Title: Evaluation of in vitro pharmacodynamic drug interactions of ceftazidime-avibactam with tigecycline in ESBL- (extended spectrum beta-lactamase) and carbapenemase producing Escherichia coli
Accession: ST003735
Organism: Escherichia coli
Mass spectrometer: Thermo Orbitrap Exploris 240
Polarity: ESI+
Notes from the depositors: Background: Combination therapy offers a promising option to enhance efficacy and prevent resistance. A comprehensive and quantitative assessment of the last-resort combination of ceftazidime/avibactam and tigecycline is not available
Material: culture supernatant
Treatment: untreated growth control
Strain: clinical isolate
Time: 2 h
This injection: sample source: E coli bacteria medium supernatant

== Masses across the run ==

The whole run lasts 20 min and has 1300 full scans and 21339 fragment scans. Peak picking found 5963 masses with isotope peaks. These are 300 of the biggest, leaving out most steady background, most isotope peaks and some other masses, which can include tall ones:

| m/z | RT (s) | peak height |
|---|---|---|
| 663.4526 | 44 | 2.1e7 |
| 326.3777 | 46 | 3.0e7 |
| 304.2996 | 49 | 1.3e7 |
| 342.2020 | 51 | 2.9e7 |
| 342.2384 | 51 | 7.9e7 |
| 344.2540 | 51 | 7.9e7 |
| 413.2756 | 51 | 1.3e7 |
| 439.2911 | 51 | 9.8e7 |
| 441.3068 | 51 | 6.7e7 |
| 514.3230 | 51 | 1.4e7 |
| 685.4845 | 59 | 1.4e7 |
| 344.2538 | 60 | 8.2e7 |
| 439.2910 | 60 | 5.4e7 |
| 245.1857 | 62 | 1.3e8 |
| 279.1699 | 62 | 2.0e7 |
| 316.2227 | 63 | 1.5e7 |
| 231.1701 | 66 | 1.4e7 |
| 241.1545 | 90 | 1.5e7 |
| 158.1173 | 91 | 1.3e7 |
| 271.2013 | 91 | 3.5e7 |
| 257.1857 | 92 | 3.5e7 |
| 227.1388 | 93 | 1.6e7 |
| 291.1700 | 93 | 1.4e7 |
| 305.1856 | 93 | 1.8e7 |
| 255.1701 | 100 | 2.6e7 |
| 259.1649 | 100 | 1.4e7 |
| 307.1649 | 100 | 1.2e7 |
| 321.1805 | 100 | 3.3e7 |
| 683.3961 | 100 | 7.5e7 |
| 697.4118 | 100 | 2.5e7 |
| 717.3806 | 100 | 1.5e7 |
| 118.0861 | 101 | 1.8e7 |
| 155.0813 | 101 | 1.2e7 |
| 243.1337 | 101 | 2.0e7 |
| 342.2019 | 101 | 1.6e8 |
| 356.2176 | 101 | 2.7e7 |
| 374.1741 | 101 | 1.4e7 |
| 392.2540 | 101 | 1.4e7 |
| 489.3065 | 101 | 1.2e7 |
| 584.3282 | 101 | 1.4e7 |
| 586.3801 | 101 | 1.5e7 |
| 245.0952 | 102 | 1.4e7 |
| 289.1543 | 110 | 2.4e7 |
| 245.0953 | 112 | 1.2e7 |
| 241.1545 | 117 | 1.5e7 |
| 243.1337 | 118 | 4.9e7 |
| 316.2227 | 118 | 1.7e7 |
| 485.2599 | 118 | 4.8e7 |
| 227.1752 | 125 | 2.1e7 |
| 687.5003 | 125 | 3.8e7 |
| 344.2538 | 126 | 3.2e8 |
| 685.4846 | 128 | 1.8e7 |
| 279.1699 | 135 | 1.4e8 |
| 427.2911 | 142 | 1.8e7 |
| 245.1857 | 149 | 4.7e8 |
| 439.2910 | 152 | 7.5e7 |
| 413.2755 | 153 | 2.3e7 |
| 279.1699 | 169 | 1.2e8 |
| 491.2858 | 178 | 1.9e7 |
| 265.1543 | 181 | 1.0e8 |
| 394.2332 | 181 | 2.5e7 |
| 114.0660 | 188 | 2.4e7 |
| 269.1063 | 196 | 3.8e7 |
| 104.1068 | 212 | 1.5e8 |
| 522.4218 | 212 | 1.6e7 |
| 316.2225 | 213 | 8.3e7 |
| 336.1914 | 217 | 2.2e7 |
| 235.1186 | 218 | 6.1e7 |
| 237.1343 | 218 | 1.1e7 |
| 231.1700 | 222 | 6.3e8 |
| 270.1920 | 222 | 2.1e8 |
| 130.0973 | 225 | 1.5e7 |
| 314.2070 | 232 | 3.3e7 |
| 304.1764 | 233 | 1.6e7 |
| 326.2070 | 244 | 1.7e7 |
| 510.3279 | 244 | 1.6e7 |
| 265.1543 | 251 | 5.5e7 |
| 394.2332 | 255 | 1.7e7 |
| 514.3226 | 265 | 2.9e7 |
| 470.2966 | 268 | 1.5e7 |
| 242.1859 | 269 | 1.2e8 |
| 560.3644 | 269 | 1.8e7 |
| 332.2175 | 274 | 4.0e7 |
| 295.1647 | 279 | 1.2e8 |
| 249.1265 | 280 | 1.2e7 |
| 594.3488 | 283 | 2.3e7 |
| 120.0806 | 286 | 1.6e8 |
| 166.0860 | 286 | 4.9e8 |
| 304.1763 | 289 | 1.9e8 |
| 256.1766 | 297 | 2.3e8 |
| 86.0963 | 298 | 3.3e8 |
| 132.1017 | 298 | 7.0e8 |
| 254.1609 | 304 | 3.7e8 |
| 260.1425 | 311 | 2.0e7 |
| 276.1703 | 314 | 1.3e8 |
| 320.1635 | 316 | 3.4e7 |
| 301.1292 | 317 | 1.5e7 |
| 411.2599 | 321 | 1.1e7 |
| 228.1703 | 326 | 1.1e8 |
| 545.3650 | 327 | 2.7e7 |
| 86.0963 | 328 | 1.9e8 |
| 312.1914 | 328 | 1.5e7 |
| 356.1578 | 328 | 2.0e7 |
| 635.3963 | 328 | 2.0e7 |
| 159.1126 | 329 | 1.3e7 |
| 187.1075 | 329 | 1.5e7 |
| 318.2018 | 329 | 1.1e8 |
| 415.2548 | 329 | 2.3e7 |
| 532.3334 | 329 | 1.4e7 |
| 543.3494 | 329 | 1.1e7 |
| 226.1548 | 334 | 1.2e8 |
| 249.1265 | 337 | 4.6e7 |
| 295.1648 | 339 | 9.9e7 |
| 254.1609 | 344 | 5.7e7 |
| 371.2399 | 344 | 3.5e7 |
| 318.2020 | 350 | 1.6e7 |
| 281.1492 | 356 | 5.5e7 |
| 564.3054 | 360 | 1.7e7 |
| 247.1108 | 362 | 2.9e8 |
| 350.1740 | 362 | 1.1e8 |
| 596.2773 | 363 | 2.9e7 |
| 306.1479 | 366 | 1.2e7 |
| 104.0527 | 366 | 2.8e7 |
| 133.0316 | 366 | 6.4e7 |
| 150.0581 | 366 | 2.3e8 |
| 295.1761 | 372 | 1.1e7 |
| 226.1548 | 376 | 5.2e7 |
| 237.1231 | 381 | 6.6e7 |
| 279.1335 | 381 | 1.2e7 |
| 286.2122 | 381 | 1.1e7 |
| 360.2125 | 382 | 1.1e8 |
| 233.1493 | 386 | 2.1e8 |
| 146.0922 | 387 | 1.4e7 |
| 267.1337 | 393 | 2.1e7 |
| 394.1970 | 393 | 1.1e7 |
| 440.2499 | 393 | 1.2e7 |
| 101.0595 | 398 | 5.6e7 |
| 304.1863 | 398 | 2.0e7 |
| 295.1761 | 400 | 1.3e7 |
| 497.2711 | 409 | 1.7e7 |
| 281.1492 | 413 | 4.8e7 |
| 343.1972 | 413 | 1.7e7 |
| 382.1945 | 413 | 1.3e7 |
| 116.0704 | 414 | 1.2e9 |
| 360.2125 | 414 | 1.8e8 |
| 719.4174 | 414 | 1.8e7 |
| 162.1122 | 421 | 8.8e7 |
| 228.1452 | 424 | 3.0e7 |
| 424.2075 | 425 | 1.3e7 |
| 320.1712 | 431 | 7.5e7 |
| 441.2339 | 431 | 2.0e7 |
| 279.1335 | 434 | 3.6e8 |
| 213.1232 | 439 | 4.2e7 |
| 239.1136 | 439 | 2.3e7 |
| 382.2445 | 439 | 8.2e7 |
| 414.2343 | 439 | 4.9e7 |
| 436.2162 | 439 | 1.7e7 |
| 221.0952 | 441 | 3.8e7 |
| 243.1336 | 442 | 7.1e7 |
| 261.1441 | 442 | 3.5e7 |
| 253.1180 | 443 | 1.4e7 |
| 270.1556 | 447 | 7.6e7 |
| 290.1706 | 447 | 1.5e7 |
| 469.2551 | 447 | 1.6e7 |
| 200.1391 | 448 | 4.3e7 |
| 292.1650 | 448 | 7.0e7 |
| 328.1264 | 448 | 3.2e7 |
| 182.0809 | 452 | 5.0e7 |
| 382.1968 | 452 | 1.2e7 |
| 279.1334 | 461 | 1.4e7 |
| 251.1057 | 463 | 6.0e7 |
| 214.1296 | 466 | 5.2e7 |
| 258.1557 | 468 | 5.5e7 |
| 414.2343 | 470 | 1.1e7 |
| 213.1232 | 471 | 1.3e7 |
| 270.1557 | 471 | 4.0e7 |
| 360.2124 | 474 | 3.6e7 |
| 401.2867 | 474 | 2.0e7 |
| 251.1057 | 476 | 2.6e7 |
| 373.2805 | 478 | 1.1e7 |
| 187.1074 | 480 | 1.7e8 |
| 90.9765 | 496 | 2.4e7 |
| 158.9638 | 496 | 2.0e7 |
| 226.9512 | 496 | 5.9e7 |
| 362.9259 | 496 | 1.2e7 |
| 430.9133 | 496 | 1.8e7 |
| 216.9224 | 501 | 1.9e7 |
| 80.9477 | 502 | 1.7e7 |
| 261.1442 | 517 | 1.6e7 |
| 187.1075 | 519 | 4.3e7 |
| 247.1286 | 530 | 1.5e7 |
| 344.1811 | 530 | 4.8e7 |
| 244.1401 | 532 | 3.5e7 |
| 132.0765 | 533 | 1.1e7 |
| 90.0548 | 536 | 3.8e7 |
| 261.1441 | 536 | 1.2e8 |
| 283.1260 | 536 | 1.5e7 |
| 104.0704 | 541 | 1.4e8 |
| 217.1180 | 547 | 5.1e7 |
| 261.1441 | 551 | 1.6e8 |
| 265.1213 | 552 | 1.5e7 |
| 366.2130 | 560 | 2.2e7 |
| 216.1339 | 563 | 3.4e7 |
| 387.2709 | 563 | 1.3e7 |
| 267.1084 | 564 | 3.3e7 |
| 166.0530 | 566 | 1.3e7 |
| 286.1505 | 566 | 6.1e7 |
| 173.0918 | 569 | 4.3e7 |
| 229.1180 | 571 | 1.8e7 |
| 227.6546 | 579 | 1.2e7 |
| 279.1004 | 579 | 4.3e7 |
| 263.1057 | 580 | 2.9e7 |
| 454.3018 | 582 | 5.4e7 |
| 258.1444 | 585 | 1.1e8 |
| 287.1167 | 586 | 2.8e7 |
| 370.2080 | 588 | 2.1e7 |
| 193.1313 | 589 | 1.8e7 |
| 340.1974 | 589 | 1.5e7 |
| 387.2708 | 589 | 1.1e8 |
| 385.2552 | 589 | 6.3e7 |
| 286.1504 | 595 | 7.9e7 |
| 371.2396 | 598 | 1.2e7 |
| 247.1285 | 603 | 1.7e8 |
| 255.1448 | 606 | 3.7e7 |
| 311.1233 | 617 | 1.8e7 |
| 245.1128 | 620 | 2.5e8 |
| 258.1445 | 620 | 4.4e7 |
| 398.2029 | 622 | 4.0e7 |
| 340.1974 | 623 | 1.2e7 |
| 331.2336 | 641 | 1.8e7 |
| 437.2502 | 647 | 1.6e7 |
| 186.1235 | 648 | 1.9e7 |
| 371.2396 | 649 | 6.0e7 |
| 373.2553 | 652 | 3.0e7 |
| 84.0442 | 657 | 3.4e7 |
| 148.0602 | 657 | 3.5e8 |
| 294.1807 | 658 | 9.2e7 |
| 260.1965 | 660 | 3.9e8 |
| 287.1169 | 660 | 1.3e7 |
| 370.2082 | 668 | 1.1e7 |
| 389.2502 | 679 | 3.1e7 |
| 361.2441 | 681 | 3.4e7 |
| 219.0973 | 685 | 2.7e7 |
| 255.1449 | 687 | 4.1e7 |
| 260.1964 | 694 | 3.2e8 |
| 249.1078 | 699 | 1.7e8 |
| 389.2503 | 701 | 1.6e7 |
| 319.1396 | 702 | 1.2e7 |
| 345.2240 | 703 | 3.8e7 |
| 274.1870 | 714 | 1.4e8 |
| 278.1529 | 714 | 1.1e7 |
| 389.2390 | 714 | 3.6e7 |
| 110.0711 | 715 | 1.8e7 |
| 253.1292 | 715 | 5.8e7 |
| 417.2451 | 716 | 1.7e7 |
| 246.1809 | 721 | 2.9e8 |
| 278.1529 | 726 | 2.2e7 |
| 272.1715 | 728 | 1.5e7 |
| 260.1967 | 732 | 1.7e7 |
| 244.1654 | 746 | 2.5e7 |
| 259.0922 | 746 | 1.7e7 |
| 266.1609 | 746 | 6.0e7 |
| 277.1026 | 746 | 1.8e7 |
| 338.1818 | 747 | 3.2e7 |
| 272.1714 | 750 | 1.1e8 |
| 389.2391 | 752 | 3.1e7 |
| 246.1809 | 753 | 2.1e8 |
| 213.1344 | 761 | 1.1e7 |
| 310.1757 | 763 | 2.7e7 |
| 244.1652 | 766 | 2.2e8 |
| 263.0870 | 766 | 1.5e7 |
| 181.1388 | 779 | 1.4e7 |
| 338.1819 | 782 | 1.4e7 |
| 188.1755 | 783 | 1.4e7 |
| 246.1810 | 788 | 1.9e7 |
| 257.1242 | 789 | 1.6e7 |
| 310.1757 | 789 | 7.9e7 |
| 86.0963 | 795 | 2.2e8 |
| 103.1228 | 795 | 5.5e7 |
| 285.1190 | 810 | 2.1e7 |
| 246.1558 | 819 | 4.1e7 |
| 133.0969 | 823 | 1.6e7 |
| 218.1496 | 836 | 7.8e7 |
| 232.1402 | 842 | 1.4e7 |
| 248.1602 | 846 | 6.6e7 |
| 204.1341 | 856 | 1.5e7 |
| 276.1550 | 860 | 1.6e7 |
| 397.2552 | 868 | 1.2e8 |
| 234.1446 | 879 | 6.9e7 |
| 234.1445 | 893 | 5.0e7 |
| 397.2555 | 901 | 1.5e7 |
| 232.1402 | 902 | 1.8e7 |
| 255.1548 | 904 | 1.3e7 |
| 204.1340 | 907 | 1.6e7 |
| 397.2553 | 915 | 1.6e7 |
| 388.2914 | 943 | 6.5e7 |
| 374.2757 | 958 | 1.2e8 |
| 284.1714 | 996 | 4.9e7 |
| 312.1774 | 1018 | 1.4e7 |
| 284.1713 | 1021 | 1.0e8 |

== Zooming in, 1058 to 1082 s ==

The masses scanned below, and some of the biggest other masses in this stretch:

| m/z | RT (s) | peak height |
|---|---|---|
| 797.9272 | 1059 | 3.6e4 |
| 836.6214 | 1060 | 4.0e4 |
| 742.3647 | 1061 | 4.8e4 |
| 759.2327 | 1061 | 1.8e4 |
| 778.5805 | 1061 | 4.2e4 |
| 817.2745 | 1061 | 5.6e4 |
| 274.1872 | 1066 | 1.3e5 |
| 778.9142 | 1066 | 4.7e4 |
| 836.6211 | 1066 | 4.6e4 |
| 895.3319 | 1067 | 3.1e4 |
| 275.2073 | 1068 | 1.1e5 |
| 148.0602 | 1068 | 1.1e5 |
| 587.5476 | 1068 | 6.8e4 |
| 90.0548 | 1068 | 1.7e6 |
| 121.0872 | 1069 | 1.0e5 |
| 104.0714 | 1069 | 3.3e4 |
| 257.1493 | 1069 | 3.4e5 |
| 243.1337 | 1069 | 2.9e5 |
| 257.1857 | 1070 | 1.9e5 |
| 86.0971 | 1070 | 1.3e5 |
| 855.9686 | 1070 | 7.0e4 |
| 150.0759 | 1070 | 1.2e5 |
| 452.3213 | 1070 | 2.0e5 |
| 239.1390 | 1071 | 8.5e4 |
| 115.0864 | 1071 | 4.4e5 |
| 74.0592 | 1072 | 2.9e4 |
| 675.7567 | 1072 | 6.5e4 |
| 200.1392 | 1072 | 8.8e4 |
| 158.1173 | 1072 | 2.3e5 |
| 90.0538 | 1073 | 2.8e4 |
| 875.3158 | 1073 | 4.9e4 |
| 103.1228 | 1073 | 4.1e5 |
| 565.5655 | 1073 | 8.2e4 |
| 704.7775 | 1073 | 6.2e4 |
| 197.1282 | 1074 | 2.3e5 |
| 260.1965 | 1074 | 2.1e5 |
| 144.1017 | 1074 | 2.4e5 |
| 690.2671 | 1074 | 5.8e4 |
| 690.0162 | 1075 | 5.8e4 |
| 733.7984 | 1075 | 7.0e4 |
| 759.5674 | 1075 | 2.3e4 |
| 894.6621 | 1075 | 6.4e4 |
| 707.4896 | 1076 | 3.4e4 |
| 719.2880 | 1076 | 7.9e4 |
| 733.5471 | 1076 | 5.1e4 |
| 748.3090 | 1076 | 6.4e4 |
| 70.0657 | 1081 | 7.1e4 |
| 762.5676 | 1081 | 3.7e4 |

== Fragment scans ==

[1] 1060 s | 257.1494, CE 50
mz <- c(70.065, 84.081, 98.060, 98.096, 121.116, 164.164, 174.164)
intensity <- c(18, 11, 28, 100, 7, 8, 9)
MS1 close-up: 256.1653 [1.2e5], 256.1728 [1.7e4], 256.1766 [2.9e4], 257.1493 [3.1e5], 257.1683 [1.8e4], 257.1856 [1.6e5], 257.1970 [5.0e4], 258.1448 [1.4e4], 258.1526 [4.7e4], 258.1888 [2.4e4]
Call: Ion C12H21N2O4+, likely [M+H]+ of C12H20N2O4; structure open. Estimated probability 0.74. Likely class: Carboxylic acids and derivatives.
Chance of each structure for C12H20N2O4 [M+H]+: 0.10 CCC(C)C(NC(=O)CN1CCCC1=O)C(=O)O | 0.06 CC(C)CC(NC(=O)C1CCCN1C=O)C(=O)O (in silico) | 0.05 CCC(C)C(NC(=O)C1CCCN1C=O)C(=O)O (in silico) | 0.03 CC(C)CC(NC(=O)CN1CCCC1=O)C(=O)O | 0.76 something else
Assigned peaks: 70.065 C4H8N+ | 84.081 C5H10N+ | 98.060 C5H8NO+ | 98.096 C6H12N+

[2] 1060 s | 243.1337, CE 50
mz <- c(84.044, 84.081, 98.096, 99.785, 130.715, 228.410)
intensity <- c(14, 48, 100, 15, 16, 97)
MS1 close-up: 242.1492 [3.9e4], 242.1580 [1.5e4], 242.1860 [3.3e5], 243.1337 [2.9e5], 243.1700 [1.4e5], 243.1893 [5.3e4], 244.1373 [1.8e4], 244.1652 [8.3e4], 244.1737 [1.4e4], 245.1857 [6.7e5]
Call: The ion is C11H19N2O4+. Estimated probability 0.99.
Assigned peaks: 84.044 C4H6NO+ | 84.081 C5H10N+ | 98.096 C6H12N+

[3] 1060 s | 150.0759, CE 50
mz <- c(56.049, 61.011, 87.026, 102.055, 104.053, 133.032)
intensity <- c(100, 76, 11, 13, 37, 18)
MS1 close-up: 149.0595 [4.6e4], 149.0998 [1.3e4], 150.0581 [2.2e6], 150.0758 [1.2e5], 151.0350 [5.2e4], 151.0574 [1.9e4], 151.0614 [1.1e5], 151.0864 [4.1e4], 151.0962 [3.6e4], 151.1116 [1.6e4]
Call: Ion C5H12NO4+, likely [M+H]+ of C5H11NO4; structure open. Some main peaks are unassigned, so the spectrum may be mixed. The spectrum may be mixed.

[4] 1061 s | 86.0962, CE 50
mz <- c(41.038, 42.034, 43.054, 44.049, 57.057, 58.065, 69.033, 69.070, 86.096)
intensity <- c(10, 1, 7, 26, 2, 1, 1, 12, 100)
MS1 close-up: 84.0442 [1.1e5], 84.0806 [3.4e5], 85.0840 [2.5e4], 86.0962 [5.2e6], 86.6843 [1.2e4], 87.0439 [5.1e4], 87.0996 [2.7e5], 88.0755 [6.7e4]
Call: The ion is C5H12N+. Estimated probability 1.00.
Assigned peaks: 41.038 C3H5+ (loss of C2H7N) | 43.054 C3H7+ (loss of C2H5N) | 44.049 C2H6N+ (loss of C3H6) | 69.070 C5H9+ (loss of NH3) | 86.096 precursor

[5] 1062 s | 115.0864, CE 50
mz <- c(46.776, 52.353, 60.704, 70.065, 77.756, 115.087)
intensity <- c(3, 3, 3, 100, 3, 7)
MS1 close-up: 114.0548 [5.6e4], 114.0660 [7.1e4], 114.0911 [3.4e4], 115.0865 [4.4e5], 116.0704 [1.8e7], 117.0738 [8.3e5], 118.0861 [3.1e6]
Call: The ion is C5H11N2O+. Estimated probability 0.98. Likely class: Carboxylic acids and derivatives. A better scan would help confirm this.
Assigned peaks: 70.065 C4H8N+ (loss of CH3NO) | 115.087 precursor

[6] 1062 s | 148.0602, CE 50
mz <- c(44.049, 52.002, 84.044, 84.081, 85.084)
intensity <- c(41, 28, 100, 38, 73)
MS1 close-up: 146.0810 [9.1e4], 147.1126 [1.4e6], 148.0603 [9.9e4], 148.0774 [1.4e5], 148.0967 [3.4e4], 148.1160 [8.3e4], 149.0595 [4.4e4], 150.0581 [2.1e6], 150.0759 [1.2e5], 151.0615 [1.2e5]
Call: Ion C5H10NO4+, likely [M+H]+ of C5H9NO4; structure open. Estimated probability 0.83. The spectrum may be mixed.
Chance of each structure for C5H9NO4 [M+H]+: 0.43 glutamic acid, NC(CCC(=O)O)C(=O)O | 0.10 4-Hydroxyglutamate semialdehyde, NC(CC(O)C=O)C(=O)O | 0.47 something else
Assigned peaks: 44.049 C2H6N+ | 84.044 C4H6NO+ (loss of CH2O2 + H2O)

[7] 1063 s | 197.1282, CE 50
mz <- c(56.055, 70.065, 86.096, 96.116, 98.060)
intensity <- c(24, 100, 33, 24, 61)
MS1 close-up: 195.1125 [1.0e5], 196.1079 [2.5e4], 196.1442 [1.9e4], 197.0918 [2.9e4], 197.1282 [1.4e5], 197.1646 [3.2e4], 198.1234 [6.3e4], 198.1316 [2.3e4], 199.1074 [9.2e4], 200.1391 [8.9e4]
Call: Ion C10H17N2O2+, likely [M+H]+ of C10H16N2O2; structure open. Estimated probability 0.71.
Assigned peaks: 70.065 C4H8N+ | 86.096 C5H12N+ | 98.060 C5H8NO+ (loss of C5H9NO)

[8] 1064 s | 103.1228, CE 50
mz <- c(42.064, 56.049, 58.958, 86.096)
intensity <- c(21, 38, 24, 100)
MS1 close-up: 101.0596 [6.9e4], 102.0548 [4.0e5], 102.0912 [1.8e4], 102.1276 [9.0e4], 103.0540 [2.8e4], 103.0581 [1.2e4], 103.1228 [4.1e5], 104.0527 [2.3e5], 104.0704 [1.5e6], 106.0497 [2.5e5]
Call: Ion C5H15N2+, likely [M+H]+ of C5H14N2; structure open. Estimated probability 0.87. Likely class: Organonitrogen compounds.
Chance of each structure for C5H14N2 [M+H]+: 0.08 Dimethylaminopropylamine, CN(C)CCCN | 0.05 Cadaverine, NCCCCCN | 0.87 something else
Assigned peaks: 56.049 C3H6N+ | 86.096 C5H12N+ (loss of NH3)

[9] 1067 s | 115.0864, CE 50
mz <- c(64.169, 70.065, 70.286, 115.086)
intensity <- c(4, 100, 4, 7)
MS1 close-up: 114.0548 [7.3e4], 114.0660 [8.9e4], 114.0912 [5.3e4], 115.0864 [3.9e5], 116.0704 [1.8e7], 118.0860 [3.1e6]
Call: The ion is C5H11N2O+. Estimated probability 0.98. Likely class: Carboxylic acids and derivatives. A better scan would help confirm this.
Assigned peaks: 70.065 C4H8N+ (loss of CH3NO) | 115.086 precursor

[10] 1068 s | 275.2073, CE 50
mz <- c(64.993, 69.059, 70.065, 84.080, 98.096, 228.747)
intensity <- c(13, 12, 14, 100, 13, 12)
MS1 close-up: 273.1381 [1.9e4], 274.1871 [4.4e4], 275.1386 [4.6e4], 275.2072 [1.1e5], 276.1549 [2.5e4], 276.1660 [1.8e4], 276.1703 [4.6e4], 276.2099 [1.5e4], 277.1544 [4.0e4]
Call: Ion C12H27N4O3+, likely [M+H]+ of C12H26N4O3; structure open. Estimated probability 0.79. Likely class: Carboxylic acids and derivatives.
Assigned peaks: 70.065 C4H8N+ | 84.080 C5H10N+ | 98.096 C6H12N+

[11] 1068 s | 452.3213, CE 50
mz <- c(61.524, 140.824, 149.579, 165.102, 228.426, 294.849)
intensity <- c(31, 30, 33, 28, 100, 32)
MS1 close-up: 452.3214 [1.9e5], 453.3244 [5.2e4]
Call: Tentative composition C22H46NO8+. A better scan would help confirm this. Some main peaks are unassigned, so the spectrum may be mixed.

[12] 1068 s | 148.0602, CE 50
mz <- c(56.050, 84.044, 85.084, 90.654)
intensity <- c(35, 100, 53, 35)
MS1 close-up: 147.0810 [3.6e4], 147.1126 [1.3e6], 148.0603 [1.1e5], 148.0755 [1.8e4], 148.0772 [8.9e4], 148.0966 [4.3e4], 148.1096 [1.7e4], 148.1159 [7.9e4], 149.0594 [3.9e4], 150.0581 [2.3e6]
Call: [M+H]+ of C5H9NO4; best candidate, uncertain: glutamic acid, NC(CCC(=O)O)C(=O)O. Estimated probability 0.63. Likely class: Carboxylic acids and derivatives. The spectrum may be mixed.
Chance of each structure for C5H9NO4 [M+H]+: 0.63 glutamic acid, NC(CCC(=O)O)C(=O)O | 0.37 something else
Assigned peaks: 56.050 C3H6N+ (loss of C2H4O4) | 84.044 C4H6NO+ (loss of CH2O2 + H2O)

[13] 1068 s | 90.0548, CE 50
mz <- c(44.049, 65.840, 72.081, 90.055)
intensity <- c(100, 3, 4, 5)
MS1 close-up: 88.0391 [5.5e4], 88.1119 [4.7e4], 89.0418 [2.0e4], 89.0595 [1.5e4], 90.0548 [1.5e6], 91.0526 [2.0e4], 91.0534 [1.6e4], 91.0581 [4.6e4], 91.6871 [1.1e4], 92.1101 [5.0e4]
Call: [M+H]+ of C3H7NO2; best candidate, uncertain: Alanine, CC(N)C(=O)O. Estimated probability 0.51. Likely class: Carboxylic acids and derivatives.
Chance of each structure for C3H7NO2 [M+H]+: 0.51 Alanine, CC(N)C(=O)O | 0.13 Sarcosine, CNCC(=O)O | 0.36 something else
Assigned peaks: 44.049 C2H6N+ (loss of CH2O2) | 90.055 precursor

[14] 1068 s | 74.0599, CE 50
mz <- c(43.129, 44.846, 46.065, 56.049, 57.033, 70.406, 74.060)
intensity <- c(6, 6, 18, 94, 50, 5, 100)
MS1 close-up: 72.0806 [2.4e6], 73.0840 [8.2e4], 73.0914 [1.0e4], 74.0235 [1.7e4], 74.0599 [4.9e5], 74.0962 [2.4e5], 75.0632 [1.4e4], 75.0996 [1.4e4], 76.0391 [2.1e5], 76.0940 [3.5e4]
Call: Ion C3H8NO+, likely [M+H]+ of C3H7NO; structure open. Estimated probability 0.89.
Chance of each structure for C3H7NO [M+H]+: 0.39 Aminoacetone, CC(=O)CN | 0.09 Propanamide, CCC(N)=O | 0.03 2-aminoprop-2-en-1-ol, C=C(N)CO | 0.49 something else
Assigned peaks: 46.065 C2H8N+ (loss of CO) | 56.049 C3H6N+ (loss of H2O) | 57.033 C3H5O+ (loss of NH3) | 74.060 precursor

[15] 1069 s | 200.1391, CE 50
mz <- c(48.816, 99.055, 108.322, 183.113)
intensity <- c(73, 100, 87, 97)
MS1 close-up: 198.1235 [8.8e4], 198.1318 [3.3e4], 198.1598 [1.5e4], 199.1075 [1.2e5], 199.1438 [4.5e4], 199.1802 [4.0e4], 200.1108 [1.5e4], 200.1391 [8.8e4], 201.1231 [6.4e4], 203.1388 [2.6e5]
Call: The ion is C9H18N3O2+. Estimated probability 0.99.
Assigned peaks: 99.055 C4H7N2O+ | 183.113 C9H15N2O2+ (loss of NH3)

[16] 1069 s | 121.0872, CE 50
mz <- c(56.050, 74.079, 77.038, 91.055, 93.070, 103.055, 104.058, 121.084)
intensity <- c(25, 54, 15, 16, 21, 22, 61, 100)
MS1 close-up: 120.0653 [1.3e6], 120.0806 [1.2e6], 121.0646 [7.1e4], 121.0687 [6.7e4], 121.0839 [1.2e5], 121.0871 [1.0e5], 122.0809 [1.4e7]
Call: By mass alone: 93.070 C7H9+, 77.038 C6H5+, 56.050 C3H6N+. Formula: undetermined. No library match. The spectrum may be mixed.

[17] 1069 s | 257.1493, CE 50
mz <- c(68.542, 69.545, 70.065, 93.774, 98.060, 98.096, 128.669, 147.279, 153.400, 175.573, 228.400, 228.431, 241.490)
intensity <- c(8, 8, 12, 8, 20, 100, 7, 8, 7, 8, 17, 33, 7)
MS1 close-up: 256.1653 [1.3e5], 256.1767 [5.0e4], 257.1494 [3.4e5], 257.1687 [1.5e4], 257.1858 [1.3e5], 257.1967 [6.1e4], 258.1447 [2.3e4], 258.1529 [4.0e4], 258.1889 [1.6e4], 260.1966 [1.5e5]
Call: Ion C12H21N2O4+, likely [M+H]+ of C12H20N2O4; structure open. Estimated probability 0.75. Likely class: Carboxylic acids and derivatives.
Chance of each structure for C12H20N2O4 [M+H]+: 0.10 CCC(C)C(NC(=O)CN1CCCC1=O)C(=O)O | 0.06 CC(C)CC(NC(=O)C1CCCN1C=O)C(=O)O (in silico) | 0.05 CCC(C)C(NC(=O)C1CCCN1C=O)C(=O)O (in silico) | 0.03 CC(C)CC(NC(=O)CN1CCCC1=O)C(=O)O | 0.76 something else
Assigned peaks: 70.065 C4H8N+ | 98.060 C5H8NO+ | 98.096 C6H12N+

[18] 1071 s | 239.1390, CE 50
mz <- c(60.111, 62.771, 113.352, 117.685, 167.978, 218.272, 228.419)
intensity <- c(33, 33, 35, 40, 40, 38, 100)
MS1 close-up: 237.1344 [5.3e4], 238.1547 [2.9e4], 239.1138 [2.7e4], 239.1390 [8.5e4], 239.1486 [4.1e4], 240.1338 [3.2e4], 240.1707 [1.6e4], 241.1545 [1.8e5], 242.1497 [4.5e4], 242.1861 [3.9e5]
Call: The ion is C12H19N2O3+. A better scan would help confirm this. Some main peaks are unassigned, so the spectrum may be mixed.

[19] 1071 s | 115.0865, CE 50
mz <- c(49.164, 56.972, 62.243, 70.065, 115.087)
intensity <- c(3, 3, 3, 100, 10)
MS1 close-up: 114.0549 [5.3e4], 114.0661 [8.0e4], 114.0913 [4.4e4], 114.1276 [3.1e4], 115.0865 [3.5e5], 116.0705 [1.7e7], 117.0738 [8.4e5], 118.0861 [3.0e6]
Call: The ion is C5H11N2O+. Estimated probability 0.98. Likely class: Carboxylic acids and derivatives. A better scan would help confirm this.
Assigned peaks: 70.065 C4H8N+ (loss of CH3NO) | 115.087 precursor

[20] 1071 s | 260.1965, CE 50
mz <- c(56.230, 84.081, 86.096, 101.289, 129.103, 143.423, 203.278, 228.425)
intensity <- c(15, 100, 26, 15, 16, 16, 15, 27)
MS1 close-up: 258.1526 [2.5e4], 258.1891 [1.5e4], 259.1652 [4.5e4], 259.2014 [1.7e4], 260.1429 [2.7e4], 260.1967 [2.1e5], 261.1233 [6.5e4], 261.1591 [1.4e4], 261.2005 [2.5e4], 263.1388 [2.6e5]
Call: Ion C12H26N3O3+, likely [M+H]+ of C12H25N3O3; structure open. Estimated probability 0.98. Likely class: Carboxylic acids and derivatives.
Assigned peaks: 84.081 C5H10N+ | 86.096 C5H12N+

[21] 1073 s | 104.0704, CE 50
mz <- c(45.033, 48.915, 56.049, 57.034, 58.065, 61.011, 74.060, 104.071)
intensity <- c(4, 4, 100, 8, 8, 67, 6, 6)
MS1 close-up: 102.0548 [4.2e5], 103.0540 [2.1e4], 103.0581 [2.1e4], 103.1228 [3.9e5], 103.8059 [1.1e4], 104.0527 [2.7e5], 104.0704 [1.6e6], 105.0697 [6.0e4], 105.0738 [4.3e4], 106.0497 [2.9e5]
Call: Ion C4H10NO2+, likely [M+H]+ of C4H9NO2; structure open. Estimated probability 0.86.
Chance of each structure for C4H9NO2 [M+H]+: 0.11 (3-aminooxetan-3-yl)methanol, NC1(CO)COC1 | 0.89 something else
Assigned peaks: 56.049 C3H6N+ (loss of CH4O2) | 57.034 C3H5O+ (loss of CH5NO) | 58.065 C3H8N+ (loss of CH2O2) | 74.060 C3H8NO+ (loss of CH2O) | 104.071 precursor

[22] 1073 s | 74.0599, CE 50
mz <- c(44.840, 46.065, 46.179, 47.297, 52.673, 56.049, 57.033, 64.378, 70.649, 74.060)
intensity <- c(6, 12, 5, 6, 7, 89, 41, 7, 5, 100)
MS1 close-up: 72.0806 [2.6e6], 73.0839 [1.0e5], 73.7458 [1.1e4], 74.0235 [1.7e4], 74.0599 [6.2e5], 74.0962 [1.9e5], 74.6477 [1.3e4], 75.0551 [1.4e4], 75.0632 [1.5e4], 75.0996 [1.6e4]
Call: Ion C3H8NO+, likely [M+H]+ of C3H7NO; structure open. Estimated probability 0.89.
Chance of each structure for C3H7NO [M+H]+: 0.39 Aminoacetone, CC(=O)CN | 0.09 Propanamide, CCC(N)=O | 0.03 2-aminoprop-2-en-1-ol, C=C(N)CO | 0.49 something else
Assigned peaks: 46.065 C2H8N+ (loss of CO) | 56.049 C3H6N+ (loss of H2O) | 57.033 C3H5O+ (loss of NH3) | 74.060 precursor

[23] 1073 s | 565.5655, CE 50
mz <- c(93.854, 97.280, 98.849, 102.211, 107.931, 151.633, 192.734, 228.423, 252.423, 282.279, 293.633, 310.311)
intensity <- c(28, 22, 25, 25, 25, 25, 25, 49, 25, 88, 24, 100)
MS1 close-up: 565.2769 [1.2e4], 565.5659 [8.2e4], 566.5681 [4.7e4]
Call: Tentative composition C36H73N2O2+. Some main peaks are unassigned, so the spectrum may be mixed.

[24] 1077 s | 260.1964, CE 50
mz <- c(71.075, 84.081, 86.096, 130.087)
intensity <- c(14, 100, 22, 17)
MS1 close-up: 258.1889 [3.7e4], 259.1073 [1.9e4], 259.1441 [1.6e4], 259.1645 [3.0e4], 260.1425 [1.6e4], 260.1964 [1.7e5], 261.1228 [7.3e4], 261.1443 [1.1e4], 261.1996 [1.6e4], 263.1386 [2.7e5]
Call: Ion C12H26N3O3+, likely [M+H]+ of C12H25N3O3; structure open. Estimated probability 0.97. Likely class: Carboxylic acids and derivatives.
Chance of each structure for C12H25N3O3 [M+H]+: 0.10 leucyllysine, CC(C)CC(N)C(=O)NC(CCCCN)C(=O)O | 0.05 2-amino-6-[(2-amino-4-methylpentanoyl)amino]hexanoic acid, CC(C)CC(N)C(=O)NCCCCC(N)C(=O)O | 0.85 something else
Assigned peaks: 84.081 C5H10N+ | 86.096 C5H12N+ | 130.087 C6H12NO2+

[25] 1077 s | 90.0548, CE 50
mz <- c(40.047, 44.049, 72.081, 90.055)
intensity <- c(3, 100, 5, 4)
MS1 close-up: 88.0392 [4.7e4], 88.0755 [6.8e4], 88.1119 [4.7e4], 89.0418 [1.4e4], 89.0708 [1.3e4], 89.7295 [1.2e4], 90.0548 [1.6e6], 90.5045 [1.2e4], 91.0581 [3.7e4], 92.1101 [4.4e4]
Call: The ion is C3H8NO2+. Estimated probability 1.00.
Chance of each structure for C3H7NO2 [M+H]+: 0.05 Alanine, CC(N)C(=O)O | 0.03 Sarcosine, CNCC(=O)O | 0.03 beta-Alanine, NCCC(=O)O | 0.89 something else
Assigned peaks: 44.049 C2H6N+ (loss of CH2O2) | 90.055 precursor

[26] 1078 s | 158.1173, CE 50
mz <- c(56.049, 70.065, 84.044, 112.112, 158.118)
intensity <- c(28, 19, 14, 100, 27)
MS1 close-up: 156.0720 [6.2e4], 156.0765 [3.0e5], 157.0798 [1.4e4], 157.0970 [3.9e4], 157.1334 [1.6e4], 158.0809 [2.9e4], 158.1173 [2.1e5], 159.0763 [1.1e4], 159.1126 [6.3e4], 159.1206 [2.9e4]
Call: Ion C8H16NO2+, likely [M+H]+ of C8H15NO2; structure open. Estimated probability 0.91. Likely class: Carboxylic acids and derivatives.
Assigned peaks: 56.049 C3H6N+ | 70.065 C4H8N+ (loss of C4H8O2) | 84.044 C4H6NO+ (loss of C4H10O) | 112.112 C7H14N+ (loss of CH2O2) | 158.118 precursor

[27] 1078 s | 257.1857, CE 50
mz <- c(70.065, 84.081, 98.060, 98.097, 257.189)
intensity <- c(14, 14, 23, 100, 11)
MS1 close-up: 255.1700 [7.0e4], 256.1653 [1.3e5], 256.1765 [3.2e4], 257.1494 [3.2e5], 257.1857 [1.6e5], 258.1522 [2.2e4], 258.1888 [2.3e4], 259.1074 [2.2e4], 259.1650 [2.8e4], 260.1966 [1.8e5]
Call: The ion is C13H25N2O3+. Estimated probability 0.97.
Assigned peaks: 70.065 C4H8N+ | 84.081 C5H10N+ | 98.060 C5H8NO+ | 98.097 C6H12N+

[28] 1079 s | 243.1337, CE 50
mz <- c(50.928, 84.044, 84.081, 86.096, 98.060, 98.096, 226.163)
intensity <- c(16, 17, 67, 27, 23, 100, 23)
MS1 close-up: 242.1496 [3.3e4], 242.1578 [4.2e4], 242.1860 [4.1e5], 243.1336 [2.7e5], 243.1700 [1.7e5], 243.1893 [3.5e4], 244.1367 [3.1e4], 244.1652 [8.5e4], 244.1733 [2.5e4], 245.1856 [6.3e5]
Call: The ion is C11H19N2O4+. Estimated probability 0.99.
Assigned peaks: 84.044 C4H6NO+ | 84.081 C5H10N+ | 86.096 C5H12N+ | 98.060 C5H8NO+ | 98.096 C6H12N+

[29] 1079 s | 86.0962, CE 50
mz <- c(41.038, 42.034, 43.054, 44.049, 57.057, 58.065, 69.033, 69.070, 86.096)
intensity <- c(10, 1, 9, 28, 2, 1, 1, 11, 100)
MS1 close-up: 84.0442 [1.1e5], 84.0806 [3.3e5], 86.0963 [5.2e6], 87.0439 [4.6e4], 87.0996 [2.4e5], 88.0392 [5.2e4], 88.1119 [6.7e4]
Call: The ion is C5H12N+. Estimated probability 1.00.
Assigned peaks: 41.038 C3H5+ (loss of C2H7N) | 42.034 C2H4N+ (loss of C3H8) | 43.054 C3H7+ (loss of C2H5N) | 44.049 C2H6N+ (loss of C3H6) | 69.070 C5H9+ (loss of NH3) | 86.096 precursor

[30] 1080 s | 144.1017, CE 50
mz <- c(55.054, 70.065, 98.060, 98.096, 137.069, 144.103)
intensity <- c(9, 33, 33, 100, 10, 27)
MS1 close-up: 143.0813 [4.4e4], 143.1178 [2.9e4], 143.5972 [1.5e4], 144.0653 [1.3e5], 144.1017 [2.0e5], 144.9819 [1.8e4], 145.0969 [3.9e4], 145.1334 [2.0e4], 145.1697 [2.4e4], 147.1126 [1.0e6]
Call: The ion is C7H14NO2+. Estimated probability 1.00.
Assigned peaks: 55.054 C4H7+ (loss of C3H7NO2) | 70.065 C4H8N+ (loss of C3H6O2) | 98.060 C5H8NO+ (loss of C2H6O) | 98.096 C6H12N+ (loss of CH2O2) | 144.103 precursor

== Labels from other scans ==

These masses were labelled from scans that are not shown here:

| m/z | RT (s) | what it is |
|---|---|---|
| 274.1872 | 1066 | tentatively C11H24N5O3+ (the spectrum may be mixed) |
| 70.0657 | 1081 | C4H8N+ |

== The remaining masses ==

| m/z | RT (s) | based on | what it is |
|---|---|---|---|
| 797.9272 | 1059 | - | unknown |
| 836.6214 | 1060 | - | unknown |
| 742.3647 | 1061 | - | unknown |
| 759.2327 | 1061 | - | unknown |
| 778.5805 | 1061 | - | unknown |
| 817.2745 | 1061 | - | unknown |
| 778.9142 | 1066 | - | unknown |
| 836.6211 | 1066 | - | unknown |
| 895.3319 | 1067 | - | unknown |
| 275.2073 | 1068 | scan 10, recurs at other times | probably C12H26N4O3 [M+H]+ (perhaps background, or a peak's tail) |
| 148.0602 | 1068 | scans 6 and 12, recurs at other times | tentatively glutamic acid, C5H9NO4 [M+H]+ (the spectrum may be mixed) (perhaps background, or a peak's tail) |
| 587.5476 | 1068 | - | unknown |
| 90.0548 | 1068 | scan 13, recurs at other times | tentatively Alanine, C3H7NO2 [M+H]+ (perhaps background, or a peak's tail) |
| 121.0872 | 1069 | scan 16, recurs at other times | unknown (perhaps background, or a peak's tail) |
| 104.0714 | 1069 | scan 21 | probably C4H9NO2 [M+H]+ |
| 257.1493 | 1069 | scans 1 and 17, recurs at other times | probably C12H20N2O4 [M+H]+ (perhaps background, or a peak's tail) |
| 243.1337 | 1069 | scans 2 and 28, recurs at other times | C11H19N2O4+ (perhaps background, or a peak's tail) |
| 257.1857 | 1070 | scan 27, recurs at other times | C13H25N2O3+ (perhaps background, or a peak's tail) |
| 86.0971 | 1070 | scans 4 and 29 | C5H12N+ |
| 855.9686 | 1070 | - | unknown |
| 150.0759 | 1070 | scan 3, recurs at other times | probably C5H11NO4 [M+H]+ (the spectrum may be mixed) (perhaps background, or a peak's tail) |
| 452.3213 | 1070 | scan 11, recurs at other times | tentatively C22H46NO8+ (the spectrum may be mixed) (perhaps background, or a peak's tail) |
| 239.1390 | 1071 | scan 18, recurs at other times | probably C12H19N2O3+ (the spectrum may be mixed) (perhaps background, or a peak's tail) |
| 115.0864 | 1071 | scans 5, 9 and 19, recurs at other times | probably C5H11N2O+ (perhaps background, or a peak's tail) |
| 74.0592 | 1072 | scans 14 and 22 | probably C3H7NO [M+H]+ |
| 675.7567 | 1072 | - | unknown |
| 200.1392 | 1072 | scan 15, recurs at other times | C9H18N3O2+ (perhaps background, or a peak's tail) |
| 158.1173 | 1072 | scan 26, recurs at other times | probably C8H15NO2 [M+H]+ (perhaps background, or a peak's tail) |
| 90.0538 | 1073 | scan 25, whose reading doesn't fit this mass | unknown |
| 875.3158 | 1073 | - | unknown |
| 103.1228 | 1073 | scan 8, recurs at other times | probably C5H14N2 [M+H]+ (perhaps background, or a peak's tail) |
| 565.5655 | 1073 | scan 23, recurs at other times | tentatively C36H73N2O2+ (the spectrum may be mixed) (perhaps background, or a peak's tail) |
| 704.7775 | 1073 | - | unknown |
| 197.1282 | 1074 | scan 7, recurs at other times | probably C10H16N2O2 [M+H]+ (perhaps background, or a peak's tail) |
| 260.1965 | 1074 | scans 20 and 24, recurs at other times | probably C12H25N3O3 [M+H]+ (perhaps background, or a peak's tail) |
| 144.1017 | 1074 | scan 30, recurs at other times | C7H14NO2+ (perhaps background, or a peak's tail) |
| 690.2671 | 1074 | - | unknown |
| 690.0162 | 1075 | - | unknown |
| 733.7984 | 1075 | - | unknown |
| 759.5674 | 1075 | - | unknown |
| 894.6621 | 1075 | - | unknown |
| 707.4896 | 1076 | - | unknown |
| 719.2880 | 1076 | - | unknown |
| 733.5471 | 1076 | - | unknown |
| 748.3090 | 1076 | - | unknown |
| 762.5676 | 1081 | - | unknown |